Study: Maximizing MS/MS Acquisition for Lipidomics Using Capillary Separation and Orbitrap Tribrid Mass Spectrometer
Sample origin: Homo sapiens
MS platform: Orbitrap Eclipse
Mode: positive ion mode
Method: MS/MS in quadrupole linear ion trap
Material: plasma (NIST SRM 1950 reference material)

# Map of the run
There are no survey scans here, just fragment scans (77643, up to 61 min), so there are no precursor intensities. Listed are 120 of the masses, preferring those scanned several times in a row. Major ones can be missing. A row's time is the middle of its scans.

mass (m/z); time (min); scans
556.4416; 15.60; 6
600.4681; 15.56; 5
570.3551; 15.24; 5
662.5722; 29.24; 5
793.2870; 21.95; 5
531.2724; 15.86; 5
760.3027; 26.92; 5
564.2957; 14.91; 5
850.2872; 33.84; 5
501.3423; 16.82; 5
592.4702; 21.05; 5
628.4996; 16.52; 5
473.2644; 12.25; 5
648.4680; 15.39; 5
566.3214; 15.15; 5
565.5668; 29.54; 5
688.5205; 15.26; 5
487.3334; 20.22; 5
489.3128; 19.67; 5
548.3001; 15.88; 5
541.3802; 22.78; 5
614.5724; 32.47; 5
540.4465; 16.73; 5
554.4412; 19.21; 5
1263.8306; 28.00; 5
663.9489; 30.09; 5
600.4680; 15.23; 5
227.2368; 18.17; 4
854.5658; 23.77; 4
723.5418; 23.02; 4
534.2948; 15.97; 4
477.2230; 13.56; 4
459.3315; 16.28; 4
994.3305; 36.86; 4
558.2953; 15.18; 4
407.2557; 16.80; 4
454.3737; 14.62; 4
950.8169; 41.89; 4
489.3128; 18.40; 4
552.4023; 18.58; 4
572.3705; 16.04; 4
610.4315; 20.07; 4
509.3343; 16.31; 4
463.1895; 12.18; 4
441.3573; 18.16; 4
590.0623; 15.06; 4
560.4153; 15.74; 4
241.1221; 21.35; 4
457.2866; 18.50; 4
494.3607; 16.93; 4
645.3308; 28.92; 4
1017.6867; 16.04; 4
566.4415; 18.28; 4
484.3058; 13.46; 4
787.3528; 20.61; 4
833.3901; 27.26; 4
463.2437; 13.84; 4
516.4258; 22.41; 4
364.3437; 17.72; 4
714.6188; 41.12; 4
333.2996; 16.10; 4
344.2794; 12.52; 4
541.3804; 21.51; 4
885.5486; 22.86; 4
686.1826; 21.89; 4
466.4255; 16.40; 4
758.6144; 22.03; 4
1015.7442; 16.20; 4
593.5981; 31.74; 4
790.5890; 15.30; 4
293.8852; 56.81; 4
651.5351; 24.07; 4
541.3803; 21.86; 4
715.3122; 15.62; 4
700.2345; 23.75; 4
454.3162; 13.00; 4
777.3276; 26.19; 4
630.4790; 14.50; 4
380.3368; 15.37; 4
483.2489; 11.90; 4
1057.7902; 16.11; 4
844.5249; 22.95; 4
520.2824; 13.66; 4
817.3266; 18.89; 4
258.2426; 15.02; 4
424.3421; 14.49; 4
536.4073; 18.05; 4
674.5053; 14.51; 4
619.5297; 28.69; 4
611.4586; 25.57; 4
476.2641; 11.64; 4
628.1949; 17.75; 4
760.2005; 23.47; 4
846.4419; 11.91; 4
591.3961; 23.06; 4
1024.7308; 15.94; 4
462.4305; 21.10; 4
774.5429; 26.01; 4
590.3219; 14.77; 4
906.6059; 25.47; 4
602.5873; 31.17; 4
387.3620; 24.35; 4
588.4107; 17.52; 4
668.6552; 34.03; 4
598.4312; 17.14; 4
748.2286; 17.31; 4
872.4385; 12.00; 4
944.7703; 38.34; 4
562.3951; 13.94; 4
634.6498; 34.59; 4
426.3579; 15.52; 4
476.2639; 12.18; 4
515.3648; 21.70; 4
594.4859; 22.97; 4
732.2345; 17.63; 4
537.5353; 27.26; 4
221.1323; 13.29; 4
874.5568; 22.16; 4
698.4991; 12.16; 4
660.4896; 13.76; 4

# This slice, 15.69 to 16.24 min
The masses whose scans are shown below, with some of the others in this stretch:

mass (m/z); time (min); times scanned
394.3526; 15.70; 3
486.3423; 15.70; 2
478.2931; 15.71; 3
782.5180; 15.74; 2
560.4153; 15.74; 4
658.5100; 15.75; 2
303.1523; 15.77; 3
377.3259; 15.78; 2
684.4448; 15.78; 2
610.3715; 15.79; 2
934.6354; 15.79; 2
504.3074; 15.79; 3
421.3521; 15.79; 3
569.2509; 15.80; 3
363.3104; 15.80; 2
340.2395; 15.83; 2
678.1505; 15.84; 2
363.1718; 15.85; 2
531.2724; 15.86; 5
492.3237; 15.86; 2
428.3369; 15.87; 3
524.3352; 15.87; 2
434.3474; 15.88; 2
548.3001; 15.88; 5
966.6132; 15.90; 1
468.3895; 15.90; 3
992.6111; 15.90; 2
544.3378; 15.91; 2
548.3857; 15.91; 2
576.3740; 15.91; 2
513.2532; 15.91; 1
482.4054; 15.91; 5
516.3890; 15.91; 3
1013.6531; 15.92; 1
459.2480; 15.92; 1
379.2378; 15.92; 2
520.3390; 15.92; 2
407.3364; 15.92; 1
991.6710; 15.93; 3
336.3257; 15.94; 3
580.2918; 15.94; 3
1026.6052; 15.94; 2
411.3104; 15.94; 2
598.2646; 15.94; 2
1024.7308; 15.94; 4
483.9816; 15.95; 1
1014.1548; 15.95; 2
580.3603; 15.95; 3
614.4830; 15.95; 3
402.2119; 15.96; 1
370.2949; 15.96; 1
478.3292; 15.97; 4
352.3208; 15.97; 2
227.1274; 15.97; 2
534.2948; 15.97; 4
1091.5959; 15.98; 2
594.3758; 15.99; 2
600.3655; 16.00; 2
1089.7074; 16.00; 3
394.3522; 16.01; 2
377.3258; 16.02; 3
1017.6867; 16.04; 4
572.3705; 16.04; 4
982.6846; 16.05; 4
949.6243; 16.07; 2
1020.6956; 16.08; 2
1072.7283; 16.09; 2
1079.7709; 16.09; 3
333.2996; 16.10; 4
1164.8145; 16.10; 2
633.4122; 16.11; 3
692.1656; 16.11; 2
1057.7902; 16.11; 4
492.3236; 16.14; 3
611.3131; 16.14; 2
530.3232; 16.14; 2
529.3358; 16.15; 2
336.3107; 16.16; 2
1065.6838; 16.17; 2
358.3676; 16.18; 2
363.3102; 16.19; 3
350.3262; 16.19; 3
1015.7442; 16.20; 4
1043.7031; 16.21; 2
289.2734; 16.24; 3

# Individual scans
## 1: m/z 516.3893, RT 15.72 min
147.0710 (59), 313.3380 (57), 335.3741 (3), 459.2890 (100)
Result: The ion is C28H54NO7+. This scan alone may not settle the call. Some main peaks are unassigned, so the spectrum may be mixed.

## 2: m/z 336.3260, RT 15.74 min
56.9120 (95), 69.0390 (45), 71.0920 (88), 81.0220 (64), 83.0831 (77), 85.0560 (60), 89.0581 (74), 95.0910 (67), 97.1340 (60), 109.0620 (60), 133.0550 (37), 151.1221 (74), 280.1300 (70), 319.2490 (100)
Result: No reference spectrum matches. No formula scored well.

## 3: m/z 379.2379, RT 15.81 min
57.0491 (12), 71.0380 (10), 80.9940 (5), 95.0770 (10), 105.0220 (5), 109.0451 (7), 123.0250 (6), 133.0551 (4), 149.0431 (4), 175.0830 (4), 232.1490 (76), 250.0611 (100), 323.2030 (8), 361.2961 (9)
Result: The ion is C24H31N2O2+. This scan alone may not settle the call. Some main peaks are unassigned, so the spectrum may be mixed.

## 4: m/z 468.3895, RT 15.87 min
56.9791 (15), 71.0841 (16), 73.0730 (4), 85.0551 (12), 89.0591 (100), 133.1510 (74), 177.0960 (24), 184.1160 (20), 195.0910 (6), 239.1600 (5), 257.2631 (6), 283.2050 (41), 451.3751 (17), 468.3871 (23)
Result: Ion formula probably C24H54NO7+. Some main peaks are unassigned, so the spectrum may be mixed.

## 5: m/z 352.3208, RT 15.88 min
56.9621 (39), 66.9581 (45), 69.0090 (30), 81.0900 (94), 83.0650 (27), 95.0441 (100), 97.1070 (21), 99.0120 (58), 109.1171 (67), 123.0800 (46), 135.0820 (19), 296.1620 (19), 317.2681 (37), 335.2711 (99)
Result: Ion formula probably C22H42NO2+. Some main peaks are unassigned, so the spectrum may be mixed.

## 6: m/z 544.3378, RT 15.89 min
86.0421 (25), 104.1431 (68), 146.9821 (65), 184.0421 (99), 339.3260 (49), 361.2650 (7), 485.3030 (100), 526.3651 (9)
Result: Ion formula probably C28H51NO7P+. This scan alone may not settle the call.

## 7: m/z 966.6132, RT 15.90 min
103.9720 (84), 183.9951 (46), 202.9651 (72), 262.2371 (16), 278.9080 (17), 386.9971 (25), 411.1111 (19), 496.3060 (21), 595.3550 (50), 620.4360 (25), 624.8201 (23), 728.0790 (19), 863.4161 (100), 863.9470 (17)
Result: Ion formula probably C56H90NO8P2+. Another ion of the same compound would help confirm this.

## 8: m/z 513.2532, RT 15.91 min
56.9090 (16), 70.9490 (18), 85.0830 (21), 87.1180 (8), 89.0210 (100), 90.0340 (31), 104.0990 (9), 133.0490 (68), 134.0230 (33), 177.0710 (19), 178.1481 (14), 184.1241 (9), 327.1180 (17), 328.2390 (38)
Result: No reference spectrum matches. No formula scored well.

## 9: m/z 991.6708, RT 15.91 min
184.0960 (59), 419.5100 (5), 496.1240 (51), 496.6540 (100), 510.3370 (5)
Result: The ion is C48H101N2O14P2+. This scan alone may not settle the call.

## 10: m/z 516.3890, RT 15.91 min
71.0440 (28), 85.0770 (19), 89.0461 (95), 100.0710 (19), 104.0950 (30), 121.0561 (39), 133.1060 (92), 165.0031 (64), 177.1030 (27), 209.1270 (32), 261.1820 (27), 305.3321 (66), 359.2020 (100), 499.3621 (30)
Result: The ion is C28H54NO7+. This scan alone may not settle the call.

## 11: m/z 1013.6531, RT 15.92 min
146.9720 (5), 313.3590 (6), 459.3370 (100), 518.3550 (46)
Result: The ion is C48H100N2NaO14P2+. This scan alone may not settle the call.

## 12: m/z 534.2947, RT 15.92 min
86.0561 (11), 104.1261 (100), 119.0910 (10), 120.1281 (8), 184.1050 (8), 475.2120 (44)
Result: The ion is C24H50KNO7P+. This scan alone may not settle the call. Some main peaks are unassigned, so the spectrum may be mixed.

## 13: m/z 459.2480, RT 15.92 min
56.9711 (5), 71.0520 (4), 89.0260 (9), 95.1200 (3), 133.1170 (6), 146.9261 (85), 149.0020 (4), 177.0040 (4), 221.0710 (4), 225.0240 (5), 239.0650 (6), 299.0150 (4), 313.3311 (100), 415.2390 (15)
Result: Likely siloxane background ion. This scan alone may not settle the call.

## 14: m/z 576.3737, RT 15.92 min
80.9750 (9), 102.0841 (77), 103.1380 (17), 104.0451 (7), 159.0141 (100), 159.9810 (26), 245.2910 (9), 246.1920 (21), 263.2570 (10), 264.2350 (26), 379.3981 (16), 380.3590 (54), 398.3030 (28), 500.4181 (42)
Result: The ion is C29H54NO10+. This scan alone may not settle the call. Some main peaks are unassigned, so the spectrum may be mixed.

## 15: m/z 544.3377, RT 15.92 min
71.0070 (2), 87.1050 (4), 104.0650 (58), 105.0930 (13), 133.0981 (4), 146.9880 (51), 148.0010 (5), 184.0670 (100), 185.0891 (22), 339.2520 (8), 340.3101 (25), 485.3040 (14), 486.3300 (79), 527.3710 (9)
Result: Ion formula probably C28H51NO7P+. This scan alone may not settle the call. Some main peaks are unassigned, so the spectrum may be mixed.

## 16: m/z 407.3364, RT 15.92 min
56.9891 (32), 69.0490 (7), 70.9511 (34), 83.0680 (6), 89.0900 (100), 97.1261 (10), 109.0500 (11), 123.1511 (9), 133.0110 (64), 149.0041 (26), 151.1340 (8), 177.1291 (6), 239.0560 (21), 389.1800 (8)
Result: The ion is C22H47O6+. This scan alone may not settle the call. Some main peaks are unassigned, so the spectrum may be mixed.

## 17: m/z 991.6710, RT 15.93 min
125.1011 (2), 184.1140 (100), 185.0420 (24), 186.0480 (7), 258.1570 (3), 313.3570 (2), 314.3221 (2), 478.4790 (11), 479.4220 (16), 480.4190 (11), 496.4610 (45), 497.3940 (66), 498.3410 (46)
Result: The ion is C48H101N2O14P2+. This scan alone may not settle the call.
Annotated peaks: m/z 480.4190 C33H54NO+

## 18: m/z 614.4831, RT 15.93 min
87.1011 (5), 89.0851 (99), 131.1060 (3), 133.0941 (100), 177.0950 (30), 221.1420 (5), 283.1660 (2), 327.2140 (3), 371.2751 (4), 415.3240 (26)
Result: Ion formula probably C31H68NO10+. This scan alone may not settle the call. Some main peaks are unassigned, so the spectrum may be mixed.

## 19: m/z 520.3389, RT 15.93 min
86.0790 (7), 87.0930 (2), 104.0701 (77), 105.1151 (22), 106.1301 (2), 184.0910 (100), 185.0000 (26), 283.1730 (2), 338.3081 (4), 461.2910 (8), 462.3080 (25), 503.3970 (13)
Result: Ion formula probably C26H51NO7P+. This scan alone may not settle the call. Some main peaks are unassigned, so the spectrum may be mixed.

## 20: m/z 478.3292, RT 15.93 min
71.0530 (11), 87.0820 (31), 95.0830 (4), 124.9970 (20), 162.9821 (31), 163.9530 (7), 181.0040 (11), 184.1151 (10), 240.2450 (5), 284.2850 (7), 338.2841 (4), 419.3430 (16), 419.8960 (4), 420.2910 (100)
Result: The ion is C24H49NO6P+. This scan alone may not settle the call.

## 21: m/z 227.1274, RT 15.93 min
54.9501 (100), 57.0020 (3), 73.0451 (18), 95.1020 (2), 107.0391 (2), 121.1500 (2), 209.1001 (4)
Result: Ion formula probably C12H19O4+. This scan alone may not settle the call. Some main peaks are unassigned, so the spectrum may be mixed.

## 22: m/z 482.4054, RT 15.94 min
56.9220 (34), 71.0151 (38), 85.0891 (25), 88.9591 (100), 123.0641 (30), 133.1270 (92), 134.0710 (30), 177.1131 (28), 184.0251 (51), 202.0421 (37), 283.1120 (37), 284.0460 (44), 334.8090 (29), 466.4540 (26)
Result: The ion is C25H56NO7+. This scan alone may not settle the call. Some main peaks are unassigned, so the spectrum may be mixed.

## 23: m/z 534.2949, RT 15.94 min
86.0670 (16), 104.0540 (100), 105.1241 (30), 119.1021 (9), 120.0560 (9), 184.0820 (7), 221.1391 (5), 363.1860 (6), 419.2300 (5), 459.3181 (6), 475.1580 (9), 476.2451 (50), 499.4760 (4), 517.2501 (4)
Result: The ion is C24H50KNO7P+. This scan alone may not settle the call. Some main peaks are unassigned, so the spectrum may be mixed.

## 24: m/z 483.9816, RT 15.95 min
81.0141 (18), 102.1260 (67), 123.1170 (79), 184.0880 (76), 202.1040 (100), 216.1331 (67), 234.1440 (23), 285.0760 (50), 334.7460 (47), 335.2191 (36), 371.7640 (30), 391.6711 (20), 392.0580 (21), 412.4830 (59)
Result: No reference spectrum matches. No formula scored well.

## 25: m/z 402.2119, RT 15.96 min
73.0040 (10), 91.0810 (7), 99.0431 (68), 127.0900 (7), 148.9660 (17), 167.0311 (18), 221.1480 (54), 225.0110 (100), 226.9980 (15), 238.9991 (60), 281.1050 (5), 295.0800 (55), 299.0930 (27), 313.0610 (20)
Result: Likely siloxane background ion. This scan alone may not settle the call.

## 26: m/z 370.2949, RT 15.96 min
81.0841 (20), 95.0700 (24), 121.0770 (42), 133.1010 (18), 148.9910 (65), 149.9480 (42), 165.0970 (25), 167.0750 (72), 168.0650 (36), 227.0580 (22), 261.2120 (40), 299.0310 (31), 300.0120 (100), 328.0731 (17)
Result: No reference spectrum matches. No formula scored well.

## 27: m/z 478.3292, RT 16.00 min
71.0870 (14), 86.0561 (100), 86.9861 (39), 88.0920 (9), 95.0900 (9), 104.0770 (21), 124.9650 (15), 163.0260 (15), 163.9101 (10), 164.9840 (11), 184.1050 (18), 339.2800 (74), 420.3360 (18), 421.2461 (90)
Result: Ion formula probably C24H49NO6P+.

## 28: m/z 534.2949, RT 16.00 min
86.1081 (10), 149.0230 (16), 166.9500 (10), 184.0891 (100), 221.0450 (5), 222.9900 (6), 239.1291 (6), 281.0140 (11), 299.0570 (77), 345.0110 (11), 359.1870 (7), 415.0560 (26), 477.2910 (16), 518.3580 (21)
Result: The ion is C24H50KNO7P+. This scan alone may not settle the call. Some main peaks are unassigned, so the spectrum may be mixed.

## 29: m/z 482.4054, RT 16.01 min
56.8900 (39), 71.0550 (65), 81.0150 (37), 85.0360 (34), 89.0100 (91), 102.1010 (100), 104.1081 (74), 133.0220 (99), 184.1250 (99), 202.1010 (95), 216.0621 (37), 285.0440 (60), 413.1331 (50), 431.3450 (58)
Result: Ion formula probably C25H56NO7+. This scan alone may not settle the call. Some main peaks are unassigned, so the spectrum may be mixed.

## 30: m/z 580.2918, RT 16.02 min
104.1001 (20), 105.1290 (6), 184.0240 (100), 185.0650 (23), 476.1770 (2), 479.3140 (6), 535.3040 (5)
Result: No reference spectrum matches. Formula candidates: C33H42NO8+ 0.15.

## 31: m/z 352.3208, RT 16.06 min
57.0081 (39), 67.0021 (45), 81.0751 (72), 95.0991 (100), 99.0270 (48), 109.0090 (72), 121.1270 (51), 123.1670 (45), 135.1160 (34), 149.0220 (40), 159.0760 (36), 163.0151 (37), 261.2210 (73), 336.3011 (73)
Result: Ion formula probably C22H42NO2+. Some main peaks are unassigned, so the spectrum may be mixed.

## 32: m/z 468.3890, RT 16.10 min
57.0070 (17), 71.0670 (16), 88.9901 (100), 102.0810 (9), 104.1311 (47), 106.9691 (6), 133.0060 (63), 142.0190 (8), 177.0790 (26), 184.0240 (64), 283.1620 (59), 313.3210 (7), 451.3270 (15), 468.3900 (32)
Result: Ion formula probably C24H54NO7+. This scan alone may not settle the call. Some main peaks are unassigned, so the spectrum may be mixed.

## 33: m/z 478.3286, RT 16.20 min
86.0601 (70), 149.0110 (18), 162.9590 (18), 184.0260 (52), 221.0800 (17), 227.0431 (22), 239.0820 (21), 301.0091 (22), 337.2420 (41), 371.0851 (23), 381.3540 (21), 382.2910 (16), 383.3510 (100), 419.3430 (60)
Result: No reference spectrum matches. No formula scored well.

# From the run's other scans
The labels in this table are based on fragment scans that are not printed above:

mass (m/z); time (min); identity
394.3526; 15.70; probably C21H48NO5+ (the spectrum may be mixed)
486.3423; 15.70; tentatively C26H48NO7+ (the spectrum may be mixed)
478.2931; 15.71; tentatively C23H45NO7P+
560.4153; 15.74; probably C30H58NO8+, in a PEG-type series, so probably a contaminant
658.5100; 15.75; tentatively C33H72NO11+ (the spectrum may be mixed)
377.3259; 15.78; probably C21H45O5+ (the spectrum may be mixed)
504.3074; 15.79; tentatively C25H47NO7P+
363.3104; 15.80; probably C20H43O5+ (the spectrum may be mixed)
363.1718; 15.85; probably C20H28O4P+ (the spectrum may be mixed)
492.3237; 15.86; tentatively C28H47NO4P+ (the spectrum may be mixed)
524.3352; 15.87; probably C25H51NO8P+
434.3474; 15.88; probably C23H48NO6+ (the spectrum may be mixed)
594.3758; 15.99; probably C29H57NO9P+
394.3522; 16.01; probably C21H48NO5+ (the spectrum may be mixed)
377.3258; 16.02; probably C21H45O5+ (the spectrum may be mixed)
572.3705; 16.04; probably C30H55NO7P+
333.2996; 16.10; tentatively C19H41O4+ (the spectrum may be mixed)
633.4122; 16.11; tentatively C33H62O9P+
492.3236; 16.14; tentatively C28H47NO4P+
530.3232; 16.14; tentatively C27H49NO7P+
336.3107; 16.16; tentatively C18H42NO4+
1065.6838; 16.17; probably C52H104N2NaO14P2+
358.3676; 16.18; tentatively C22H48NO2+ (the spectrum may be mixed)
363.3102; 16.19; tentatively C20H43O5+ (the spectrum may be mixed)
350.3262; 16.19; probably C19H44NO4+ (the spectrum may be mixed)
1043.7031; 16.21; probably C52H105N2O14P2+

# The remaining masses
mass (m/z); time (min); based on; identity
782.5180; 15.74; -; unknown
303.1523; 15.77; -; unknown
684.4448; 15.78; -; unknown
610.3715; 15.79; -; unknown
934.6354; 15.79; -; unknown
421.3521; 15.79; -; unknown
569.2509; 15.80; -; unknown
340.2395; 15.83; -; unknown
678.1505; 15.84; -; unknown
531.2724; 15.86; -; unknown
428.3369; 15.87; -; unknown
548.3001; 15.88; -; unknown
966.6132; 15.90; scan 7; tentatively C56H90NO8P2+
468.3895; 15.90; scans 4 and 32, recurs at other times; tentatively C24H54NO7+ (the spectrum may be mixed) (perhaps background, or a peak's tail)
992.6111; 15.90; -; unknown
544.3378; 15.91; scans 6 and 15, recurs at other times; tentatively C28H51NO7P+ (perhaps background, or a peak's tail)
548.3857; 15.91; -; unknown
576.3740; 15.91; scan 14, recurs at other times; probably C29H54NO10+ (the spectrum may be mixed) (perhaps background, or a peak's tail)
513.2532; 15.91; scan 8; unknown
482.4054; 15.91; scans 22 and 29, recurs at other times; probably C25H56NO7+ (the spectrum may be mixed) (perhaps background, or a peak's tail)
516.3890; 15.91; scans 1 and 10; probably C28H54NO7+ (the spectrum may be mixed), in a PEG-type series, so probably a contaminant
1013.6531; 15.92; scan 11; probably C48H100N2NaO14P2+
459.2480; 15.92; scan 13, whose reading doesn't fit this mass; unknown
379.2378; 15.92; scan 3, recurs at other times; probably C24H31N2O2+ (the spectrum may be mixed) (perhaps background, or a peak's tail)
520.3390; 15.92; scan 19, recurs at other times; tentatively C26H51NO7P+ (the spectrum may be mixed) (perhaps background, or a peak's tail)
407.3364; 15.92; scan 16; probably C22H47O6+ (the spectrum may be mixed)
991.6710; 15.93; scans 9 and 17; probably C48H101N2O14P2+
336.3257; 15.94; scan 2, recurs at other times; unknown (perhaps background, or a peak's tail)
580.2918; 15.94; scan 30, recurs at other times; unknown (perhaps background, or a peak's tail)
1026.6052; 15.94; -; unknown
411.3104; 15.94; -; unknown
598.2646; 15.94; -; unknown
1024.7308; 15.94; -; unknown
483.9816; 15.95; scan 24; unknown
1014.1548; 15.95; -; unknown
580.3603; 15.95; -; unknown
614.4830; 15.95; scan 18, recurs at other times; tentatively C31H68NO10+ (the spectrum may be mixed) (perhaps background, or a peak's tail)
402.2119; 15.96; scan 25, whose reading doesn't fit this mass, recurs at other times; unknown (perhaps background, or a peak's tail)
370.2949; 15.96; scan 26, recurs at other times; unknown (perhaps background, or a peak's tail)
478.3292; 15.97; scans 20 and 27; probably C24H49NO6P+
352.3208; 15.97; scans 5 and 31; tentatively C22H42NO2+ (the spectrum may be mixed)
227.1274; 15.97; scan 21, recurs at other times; tentatively C12H19O4+ (the spectrum may be mixed) (perhaps background, or a peak's tail)
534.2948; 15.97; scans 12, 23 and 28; probably C24H50KNO7P+ (the spectrum may be mixed)
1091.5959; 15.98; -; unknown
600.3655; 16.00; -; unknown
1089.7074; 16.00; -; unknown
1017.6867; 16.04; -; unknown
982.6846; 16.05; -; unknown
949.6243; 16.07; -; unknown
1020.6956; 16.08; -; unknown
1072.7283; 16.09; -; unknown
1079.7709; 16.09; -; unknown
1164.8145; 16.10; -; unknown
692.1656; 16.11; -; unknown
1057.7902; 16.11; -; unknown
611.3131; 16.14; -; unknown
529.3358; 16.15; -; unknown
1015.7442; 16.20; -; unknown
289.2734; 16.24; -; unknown